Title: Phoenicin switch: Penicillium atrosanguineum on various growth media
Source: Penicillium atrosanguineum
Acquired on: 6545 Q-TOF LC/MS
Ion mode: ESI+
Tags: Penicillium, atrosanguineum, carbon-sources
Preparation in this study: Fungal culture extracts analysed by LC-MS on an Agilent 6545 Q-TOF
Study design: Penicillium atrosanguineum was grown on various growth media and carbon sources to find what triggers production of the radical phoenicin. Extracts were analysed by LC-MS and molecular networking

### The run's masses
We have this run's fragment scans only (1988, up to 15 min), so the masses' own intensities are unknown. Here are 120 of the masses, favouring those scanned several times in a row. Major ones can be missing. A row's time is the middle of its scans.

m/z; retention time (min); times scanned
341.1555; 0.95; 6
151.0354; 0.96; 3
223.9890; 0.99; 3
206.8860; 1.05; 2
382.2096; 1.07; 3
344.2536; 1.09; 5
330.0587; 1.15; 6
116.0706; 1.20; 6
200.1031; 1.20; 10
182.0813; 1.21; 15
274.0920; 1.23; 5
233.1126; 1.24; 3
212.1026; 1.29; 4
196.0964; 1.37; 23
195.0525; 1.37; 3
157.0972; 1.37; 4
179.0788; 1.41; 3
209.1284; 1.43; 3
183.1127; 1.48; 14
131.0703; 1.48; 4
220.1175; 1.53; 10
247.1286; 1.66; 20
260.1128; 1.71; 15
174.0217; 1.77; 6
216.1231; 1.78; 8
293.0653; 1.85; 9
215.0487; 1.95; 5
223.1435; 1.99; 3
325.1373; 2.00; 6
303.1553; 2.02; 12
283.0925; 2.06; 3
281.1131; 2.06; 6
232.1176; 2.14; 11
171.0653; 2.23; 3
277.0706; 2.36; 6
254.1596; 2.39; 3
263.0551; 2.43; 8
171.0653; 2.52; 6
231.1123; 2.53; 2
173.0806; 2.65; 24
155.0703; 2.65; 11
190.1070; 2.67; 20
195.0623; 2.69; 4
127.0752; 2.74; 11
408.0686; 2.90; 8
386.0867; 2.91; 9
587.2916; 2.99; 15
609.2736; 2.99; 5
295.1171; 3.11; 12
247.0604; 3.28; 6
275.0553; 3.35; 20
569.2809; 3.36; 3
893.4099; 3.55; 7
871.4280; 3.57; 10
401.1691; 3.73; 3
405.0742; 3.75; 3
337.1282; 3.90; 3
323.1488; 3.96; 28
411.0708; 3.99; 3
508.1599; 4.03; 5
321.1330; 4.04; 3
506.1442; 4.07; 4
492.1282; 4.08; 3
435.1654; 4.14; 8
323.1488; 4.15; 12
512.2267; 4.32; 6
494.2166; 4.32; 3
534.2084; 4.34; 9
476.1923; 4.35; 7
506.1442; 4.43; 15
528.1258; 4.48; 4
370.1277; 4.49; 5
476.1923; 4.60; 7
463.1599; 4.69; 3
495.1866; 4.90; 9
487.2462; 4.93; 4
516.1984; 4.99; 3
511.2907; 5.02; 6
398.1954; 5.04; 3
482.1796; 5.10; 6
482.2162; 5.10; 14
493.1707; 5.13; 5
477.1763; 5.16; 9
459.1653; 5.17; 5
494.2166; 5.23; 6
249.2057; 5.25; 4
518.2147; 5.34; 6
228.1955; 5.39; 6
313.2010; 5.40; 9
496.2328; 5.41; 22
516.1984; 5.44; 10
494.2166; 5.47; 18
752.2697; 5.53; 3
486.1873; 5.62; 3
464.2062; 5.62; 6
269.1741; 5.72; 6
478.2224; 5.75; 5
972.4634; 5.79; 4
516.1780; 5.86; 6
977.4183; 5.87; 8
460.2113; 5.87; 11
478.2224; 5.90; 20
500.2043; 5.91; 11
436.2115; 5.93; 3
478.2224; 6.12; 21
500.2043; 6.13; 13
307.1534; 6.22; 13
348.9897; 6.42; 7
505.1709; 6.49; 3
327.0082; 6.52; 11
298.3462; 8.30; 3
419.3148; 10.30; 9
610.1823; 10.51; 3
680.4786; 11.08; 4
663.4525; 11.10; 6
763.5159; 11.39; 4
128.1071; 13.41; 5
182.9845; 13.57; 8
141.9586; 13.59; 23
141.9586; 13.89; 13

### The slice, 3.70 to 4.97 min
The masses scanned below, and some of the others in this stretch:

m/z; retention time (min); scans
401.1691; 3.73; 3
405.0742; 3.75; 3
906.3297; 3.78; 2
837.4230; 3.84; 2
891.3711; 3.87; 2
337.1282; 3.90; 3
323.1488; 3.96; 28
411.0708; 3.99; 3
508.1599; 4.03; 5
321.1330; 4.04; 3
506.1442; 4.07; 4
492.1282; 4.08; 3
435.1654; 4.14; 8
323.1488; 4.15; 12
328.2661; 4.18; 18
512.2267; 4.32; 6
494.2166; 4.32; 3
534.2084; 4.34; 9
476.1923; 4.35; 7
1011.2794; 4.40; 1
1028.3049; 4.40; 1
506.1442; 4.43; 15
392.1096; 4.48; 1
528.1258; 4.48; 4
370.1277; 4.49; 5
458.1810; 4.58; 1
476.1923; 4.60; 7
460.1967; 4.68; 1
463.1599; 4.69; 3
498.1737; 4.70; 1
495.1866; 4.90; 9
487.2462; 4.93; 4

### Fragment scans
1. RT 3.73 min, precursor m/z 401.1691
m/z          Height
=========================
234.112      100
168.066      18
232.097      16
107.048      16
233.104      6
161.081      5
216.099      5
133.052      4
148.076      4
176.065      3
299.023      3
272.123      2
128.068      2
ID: Best ion formula, uncertain: C21H25N2O6+.
Annotated peaks: 234.112 C13H16NO3+ | 232.097 C13H14NO3+ | 168.066 C8H10NO3+ | 161.081 C7H13O4+ | 107.048 C7H7O+

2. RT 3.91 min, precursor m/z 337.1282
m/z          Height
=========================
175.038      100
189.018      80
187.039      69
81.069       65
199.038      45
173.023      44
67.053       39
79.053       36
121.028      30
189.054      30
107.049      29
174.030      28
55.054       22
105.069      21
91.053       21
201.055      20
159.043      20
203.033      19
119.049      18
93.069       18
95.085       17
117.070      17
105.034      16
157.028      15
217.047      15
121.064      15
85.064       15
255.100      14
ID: C17H21O7+; most likely C17H20O7 as [M+H]+. No structure assigned.
Annotated peaks: 255.100 C16H15O3+ | 203.033 C11H7O4+ | 201.055 C12H9O3+ | 189.054 C11H9O3+ | 187.039 C11H7O3+ | 175.038 C10H7O3+ | 174.030 C10H6O3+• | 159.043 C10H7O2+ | 121.064 C8H9O+ | 121.028 C7H5O2+ | 119.049 C8H7O+ | 117.070 C9H9+ | 107.049 C7H7O+ | 105.069 C8H9+ | 105.034 C7H5O+ | 95.085 C7H11+ | 93.069 C7H9+ | 85.064 C5H9O+ | 81.069 C6H9+ | 79.053 C6H7+ | 67.053 C5H7+ | 55.054 C4H7+

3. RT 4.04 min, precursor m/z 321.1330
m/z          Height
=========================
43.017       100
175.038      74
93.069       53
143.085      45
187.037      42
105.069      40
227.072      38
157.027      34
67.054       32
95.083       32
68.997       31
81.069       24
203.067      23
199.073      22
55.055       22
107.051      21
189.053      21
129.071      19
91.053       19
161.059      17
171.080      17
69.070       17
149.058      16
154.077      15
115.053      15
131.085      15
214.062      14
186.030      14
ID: C17H21O6+; most likely C17H20O6 as [M+H]+. No structure assigned.
Annotated peaks: 214.062 C13H10O3+• | 189.053 C11H9O3+ | 186.030 C11H6O3+• | 175.038 C10H7O3+ | 171.080 C12H11O+ | 161.059 C10H9O2+ | 154.077 C12H10+• | 143.085 C11H11+ | 131.085 C10H11+ | 105.069 C8H9+ | 93.069 C7H9+ | 81.069 C6H9+ | 69.070 C5H9+ | 68.997 C3HO2+ | 67.054 C5H7+ | 55.055 C4H7+ | 43.017 C2H3O+

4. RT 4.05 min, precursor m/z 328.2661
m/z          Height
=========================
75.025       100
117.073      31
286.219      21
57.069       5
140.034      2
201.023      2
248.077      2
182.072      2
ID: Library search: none. Formula candidates: C19H38NOS+ 0.35. Precursor loses C3H6 to 286.219. Fragments with one fitting formula: 57.069 C4H9+.

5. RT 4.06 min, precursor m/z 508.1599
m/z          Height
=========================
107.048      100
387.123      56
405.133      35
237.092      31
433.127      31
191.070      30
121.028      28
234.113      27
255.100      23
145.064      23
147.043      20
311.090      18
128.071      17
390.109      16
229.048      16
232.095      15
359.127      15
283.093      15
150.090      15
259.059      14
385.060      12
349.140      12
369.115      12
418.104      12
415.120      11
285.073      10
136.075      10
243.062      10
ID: Best ion formula, uncertain: C27H26NO9+.
Annotated peaks: 433.127 C25H21O7+ (C2H5NO2 lost) | 405.133 C24H21O6+ | 390.109 C23H18O6+• | 387.123 C24H19O5+ | 359.127 C23H19O4+ | 311.090 C18H15O5+ | 259.059 C14H11O5+ | 255.100 C16H15O3+ | 237.092 C16H13O2+ | 234.113 C13H16NO3+ | 232.095 C13H14NO3+ | 229.048 C13H9O4+ | 191.070 C11H11O3+ | 147.043 C9H7O2+ | 145.064 C10H9O+ | 136.075 C8H10NO+ | 128.071 C6H10NO2+ | 121.028 C7H5O2+ | 107.048 C7H7O+

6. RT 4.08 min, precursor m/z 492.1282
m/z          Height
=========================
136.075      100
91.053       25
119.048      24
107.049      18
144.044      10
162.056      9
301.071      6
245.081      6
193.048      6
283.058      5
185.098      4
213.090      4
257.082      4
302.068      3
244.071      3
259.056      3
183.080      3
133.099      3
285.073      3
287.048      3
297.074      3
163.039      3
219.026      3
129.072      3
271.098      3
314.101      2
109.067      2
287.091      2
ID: Best ion formula, uncertain: C26H22NO9+.
Annotated peaks: 301.071 C16H13O6+ | 283.058 C16H11O5+ | 245.081 C14H13O4+ | 213.090 C14H13O2+ | 193.048 C10H9O4+ | 144.044 C9H6NO+ | 136.075 C8H10NO+ | 119.048 C8H7O+ | 107.049 C7H7O+ | 91.053 C7H7+

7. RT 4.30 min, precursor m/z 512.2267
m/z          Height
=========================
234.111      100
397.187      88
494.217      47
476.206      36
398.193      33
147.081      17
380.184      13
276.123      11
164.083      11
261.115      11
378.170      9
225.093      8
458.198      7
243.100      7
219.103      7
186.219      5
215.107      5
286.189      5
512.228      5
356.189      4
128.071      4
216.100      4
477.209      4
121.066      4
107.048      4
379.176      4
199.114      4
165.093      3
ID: C28H34NO8+; most likely C28H33NO8 as [M+H]+. No structure assigned.
Annotated peaks: 512.228 precursor | 494.217 C28H32NO7+ (H2O lost) | 476.206 C28H30NO6+ (2 H2O lost) | 458.198 C28H28NO5+ (3 H2O lost) | 380.184 C23H26NO4+ | 378.170 C23H24NO4+ | 276.123 C15H18NO4+ | 261.115 C18H15NO+• | 243.100 C15H15O3+ | 234.111 C13H16NO3+ | 215.107 C14H15O2+ | 164.083 C10H12O2+• | 128.071 C6H10NO2+ | 121.066 C8H9O+
Chance of each structure for C28H33NO8 [M+H]+: Sorbicillamine B, CC=CC=CC(O)=C1C(O)=C(C)C(=O)C2(C)OC3(O)C(C)(O)C4=NC(C=CC)CC(=O)C4=C(O)C3(C)C12, p=17% | CC=CC=CC(=O)C1=C(N)C(C)(O)C2(O)OC3(C)C(=O)C(C)=C(O)C(=C(O)C=CC=CC)C3C2(C)C1=O, p=4% | none of these, p=79%

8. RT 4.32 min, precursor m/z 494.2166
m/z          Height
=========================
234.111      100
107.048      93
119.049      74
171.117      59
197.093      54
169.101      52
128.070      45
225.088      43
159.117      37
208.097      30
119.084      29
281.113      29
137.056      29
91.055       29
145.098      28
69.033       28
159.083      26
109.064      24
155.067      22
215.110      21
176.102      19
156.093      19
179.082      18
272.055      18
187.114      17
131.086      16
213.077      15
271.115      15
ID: Best ion formula, uncertain: C28H32NO7+. A better scan would help confirm this.
Annotated peaks: 272.055 C14H10NO5+ | 234.111 C13H16NO3+ | 213.077 C13H11NO2+• | 208.097 C11H14NO3+ | 171.117 C13H15+ | 169.101 C13H13+ | 159.117 C12H15+ | 156.093 C12H12+• | 131.086 C10H11+ | 128.070 C6H10NO2+ | 119.049 C8H7O+ | 107.048 C7H7O+ | 69.033 C4H5O+
Chance of each structure for C28H31NO7 [M+H]+: CCOC(=O)C1=C(C)NC2=C(C(=O)CCC2)C1c1cc(C(C)(C)C)c2oc(=O)c(C(=O)OC)cc2c1, p=7% | CCOC(=O)C1=C(C)NC2=C(C(=O)CCC2)C1c1cc(C(C)CC)c2oc(=O)c(C(=O)OC)cc2c1, p=6% | none of these, p=87%

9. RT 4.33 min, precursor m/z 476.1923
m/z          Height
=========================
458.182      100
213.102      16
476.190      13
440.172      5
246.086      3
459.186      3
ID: C25H26N5O5+; most likely C25H25N5O5 as [M+H]+. No structure assigned. Class: Diazanaphthalenes.
Annotated peaks: 476.190 precursor | 458.182 C25H24N5O4+ (H2O lost) | 440.172 C25H22N5O3+ (2 H2O lost) | 213.102 C13H13N2O+
Chance of each structure for C25H25N5O5 [M+H]+: CC1(C)NC2N(C1=O)c1ccccc1C2(O)CC1C(=O)NC(C)(O)c2nc3ccccc3c(=O)n21 (in silico), p=17% | none of these, p=83%

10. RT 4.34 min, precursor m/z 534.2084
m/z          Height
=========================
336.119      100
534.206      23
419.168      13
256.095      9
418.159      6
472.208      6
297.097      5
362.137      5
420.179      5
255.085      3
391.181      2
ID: Elutes with scan 7, and together they fit one molecule, C28H33NO8, as [M+H]+ there and [M+Na]+ here. So this ion is probably C28H33NNaO8+.
Annotated peaks: 534.206 precursor | 472.208 C27H31NNaO5+ (CH2O3 lost) | 336.119 C18H19NNaO4+ | 297.097 C14H17O7+

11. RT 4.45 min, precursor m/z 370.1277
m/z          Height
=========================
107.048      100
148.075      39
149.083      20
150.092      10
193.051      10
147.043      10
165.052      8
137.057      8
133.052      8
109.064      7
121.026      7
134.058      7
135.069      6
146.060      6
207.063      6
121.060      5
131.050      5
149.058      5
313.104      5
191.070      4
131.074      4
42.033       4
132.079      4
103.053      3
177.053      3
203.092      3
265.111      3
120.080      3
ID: C20H20NO6+; most likely C20H19NO6 as [M+H]+. No structure assigned.
Annotated peaks: 191.070 C11H11O3+ | 150.092 C9H12NO+ | 149.083 C9H11NO+• | 148.075 C9H10NO+ | 147.043 C9H7O2+ | 146.060 C9H8NO+ | 131.050 C9H7O+ | 109.064 C7H9O+ | 107.048 C7H7O+

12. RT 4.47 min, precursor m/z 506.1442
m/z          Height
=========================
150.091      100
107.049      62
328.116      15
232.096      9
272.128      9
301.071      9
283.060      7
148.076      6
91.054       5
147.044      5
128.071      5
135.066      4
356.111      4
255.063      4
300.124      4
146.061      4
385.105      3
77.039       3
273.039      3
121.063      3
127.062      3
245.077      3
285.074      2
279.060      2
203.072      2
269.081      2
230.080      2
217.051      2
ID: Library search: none. Formula candidates: C27H24NO9+ 0.20. Fragments with one fitting formula: 91.054 C7H7+.

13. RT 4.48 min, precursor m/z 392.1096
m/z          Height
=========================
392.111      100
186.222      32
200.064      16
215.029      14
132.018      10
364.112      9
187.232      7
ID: Comes out with scan 11, and together they fit one molecule, C20H19NO6, as [M+H]+ there and [M+Na]+ here. The ion is then C20H19NNaO6+.

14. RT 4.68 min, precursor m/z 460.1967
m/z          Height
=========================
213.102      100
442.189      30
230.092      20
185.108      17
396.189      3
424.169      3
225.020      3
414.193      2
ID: Level 3: related to the [M+H]+ ion of Fumiquinazoline a, CC1NC2N(C1=O)c1ccccc1C2(O)CC1C(=O)NC(C)c2nc3ccccc3c(=O)n21, with +CH2 (+14.0157 Da). Formula C25H25N5O4, [M+H]+. Most simply one more CH2 (methylated form or homolog), position undetermined. Treat the relationship as a lead only.
Annotated peaks: 442.189 C25H24N5O3+ (H2O lost) | 414.193 C24H24N5O2+ (CH2O2 lost) | 230.092 C12H12N3O2+ | 213.102 C13H13N2O+ | 185.108 C12H13N2+

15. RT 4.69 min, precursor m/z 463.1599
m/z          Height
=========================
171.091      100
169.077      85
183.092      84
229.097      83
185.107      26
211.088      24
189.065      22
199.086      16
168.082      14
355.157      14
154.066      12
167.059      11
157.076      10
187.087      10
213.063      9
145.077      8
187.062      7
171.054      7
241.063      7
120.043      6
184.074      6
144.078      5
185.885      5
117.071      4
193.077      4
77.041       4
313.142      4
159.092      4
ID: C24H23N4O6+; most likely C24H22N4O6 as [M+H]+. No structure assigned.
Annotated peaks: 355.157 C22H19N4O+ | 229.097 C13H13N2O2+ | 199.086 C12H11N2O+ | 189.065 C10H9N2O2+ | 187.087 C11H11N2O+ | 187.062 C9H7N4O+ | 185.107 C12H13N2+ | 183.092 C12H11N2+ | 171.091 C11H11N2+ | 171.054 C10H7N2O+ | 169.077 C11H9N2+ | 157.076 C10H9N2+ | 154.066 C11H8N+ | 145.077 C9H9N2+ | 120.043 C7H6NO+ | 117.071 C9H9+

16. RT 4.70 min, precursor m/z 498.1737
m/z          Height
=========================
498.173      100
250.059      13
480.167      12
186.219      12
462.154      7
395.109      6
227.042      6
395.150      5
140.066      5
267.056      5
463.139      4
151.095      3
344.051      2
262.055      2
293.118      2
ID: C25H25N5NaO5+; most likely C25H25N5O5 as [M+Na]+. No structure assigned. Class: Diazanaphthalenes. This ion alone may not settle the call.
Annotated peaks: 498.173 precursor | 480.167 C25H23N5NaO4+ (H2O lost) | 395.150 C24H19N4O2+ | 395.109 C21H16N4NaO3+ | 344.051 C18H11NNaO5+ | 293.118 C19H17O3+ | 250.059 C12H9N3NaO2+ | 151.095 C5H12N4Na+

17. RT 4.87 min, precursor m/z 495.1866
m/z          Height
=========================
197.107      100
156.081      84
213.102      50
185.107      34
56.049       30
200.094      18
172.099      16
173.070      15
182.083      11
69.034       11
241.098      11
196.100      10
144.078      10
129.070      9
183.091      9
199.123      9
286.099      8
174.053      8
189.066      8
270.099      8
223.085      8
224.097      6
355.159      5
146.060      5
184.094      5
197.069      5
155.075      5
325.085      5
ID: C25H27N4O7+; most likely C25H26N4O7 as [M+H]+. No structure assigned.
Annotated peaks: 325.085 C22H13O3+ | 241.098 C14H13N2O2+ | 213.102 C13H13N2O+ | 200.094 C12H12N2O+• | 199.123 C13H15N2+ | 197.107 C13H13N2+ | 189.066 C10H9N2O2+ | 185.107 C12H13N2+ | 183.091 C12H11N2+ | 182.083 C12H10N2+• | 173.070 C10H9N2O+ | 172.099 C11H12N2+• | 156.081 C11H10N+ | 146.060 C9H8NO+ | 129.070 C10H9+ | 69.034 C4H5O+ | 56.049 C3H6N+
Chance of each structure for C25H26N4O7 [M+H]+: CC(O)c1nc2ccccc2c(=O)n1C(CC1(O)c2ccccc2N2C(=O)C(C)(C)N(O)C21)C(=O)O (in silico), p=17% | none of these, p=83%

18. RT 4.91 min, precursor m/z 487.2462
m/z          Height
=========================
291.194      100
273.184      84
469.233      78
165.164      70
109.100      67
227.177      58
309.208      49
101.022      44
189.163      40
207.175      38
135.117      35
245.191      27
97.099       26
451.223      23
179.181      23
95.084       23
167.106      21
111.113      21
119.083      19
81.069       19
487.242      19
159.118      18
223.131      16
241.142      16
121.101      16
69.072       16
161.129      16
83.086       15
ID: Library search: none. Formula candidates: C29H36NaO5+ 0.10. Fragments with one fitting formula: 165.164 C12H21+, 135.117 C10H15+, 121.101 C9H13+, 83.086 C6H11+, 81.069 C6H9+.

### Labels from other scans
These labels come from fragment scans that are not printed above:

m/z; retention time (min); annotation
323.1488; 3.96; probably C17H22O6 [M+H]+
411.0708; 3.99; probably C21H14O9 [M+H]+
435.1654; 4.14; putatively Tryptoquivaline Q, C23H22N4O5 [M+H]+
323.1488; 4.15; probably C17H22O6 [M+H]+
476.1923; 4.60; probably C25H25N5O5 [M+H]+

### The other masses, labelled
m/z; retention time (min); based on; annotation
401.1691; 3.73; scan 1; tentatively C21H25N2O6+
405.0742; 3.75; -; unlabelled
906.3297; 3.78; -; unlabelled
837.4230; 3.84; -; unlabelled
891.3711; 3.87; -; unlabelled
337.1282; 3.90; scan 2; probably C17H20O7 [M+H]+
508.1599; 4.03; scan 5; tentatively C27H26NO9+
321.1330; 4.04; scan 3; probably C17H20O6 [M+H]+
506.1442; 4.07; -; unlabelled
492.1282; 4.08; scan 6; tentatively C26H22NO9+
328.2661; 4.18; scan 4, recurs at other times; unlabelled (perhaps background, or a peak's tail)
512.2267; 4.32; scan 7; probably C28H33NO8 [M+H]+
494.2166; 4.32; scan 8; tentatively C28H32NO7+
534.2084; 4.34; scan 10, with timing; probably [M+Na]+ of the molecule that gives 512.2267 (C28H33NO8)
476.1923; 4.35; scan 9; probably C25H25N5O5 [M+H]+
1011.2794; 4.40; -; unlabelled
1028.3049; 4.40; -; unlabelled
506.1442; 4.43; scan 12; unlabelled
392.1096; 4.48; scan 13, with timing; probably [M+Na]+ of the molecule that gives 370.1277 (C20H19NO6)
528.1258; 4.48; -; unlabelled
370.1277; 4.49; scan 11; probably C20H19NO6 [M+H]+
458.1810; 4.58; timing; probably [M+H-H2O]+ of the molecule that gives 476.1923 (C25H25N5O5)
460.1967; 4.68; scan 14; probably C25H25N5O4 [M+H]+
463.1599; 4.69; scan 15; probably C24H22N4O6 [M+H]+
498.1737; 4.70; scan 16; probably C25H25N5O5 [M+Na]+
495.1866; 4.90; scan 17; probably C25H26N4O7 [M+H]+
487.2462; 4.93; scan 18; unlabelled

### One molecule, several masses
- At 4.32 min, 2 masses probably come from one molecule, C28H33NO8: 512.2267 [M+H]+ and 534.2084 [M+Na]+.
- At 4.49 min, 2 masses probably come from one molecule, C20H19NO6: 370.1277 [M+H]+ and 392.1096 [M+Na]+.
- At 4.60 min, 2 masses probably come from one molecule, C25H25N5O5: 476.1923 [M+H]+ and 458.1810 [M+H-H2O]+.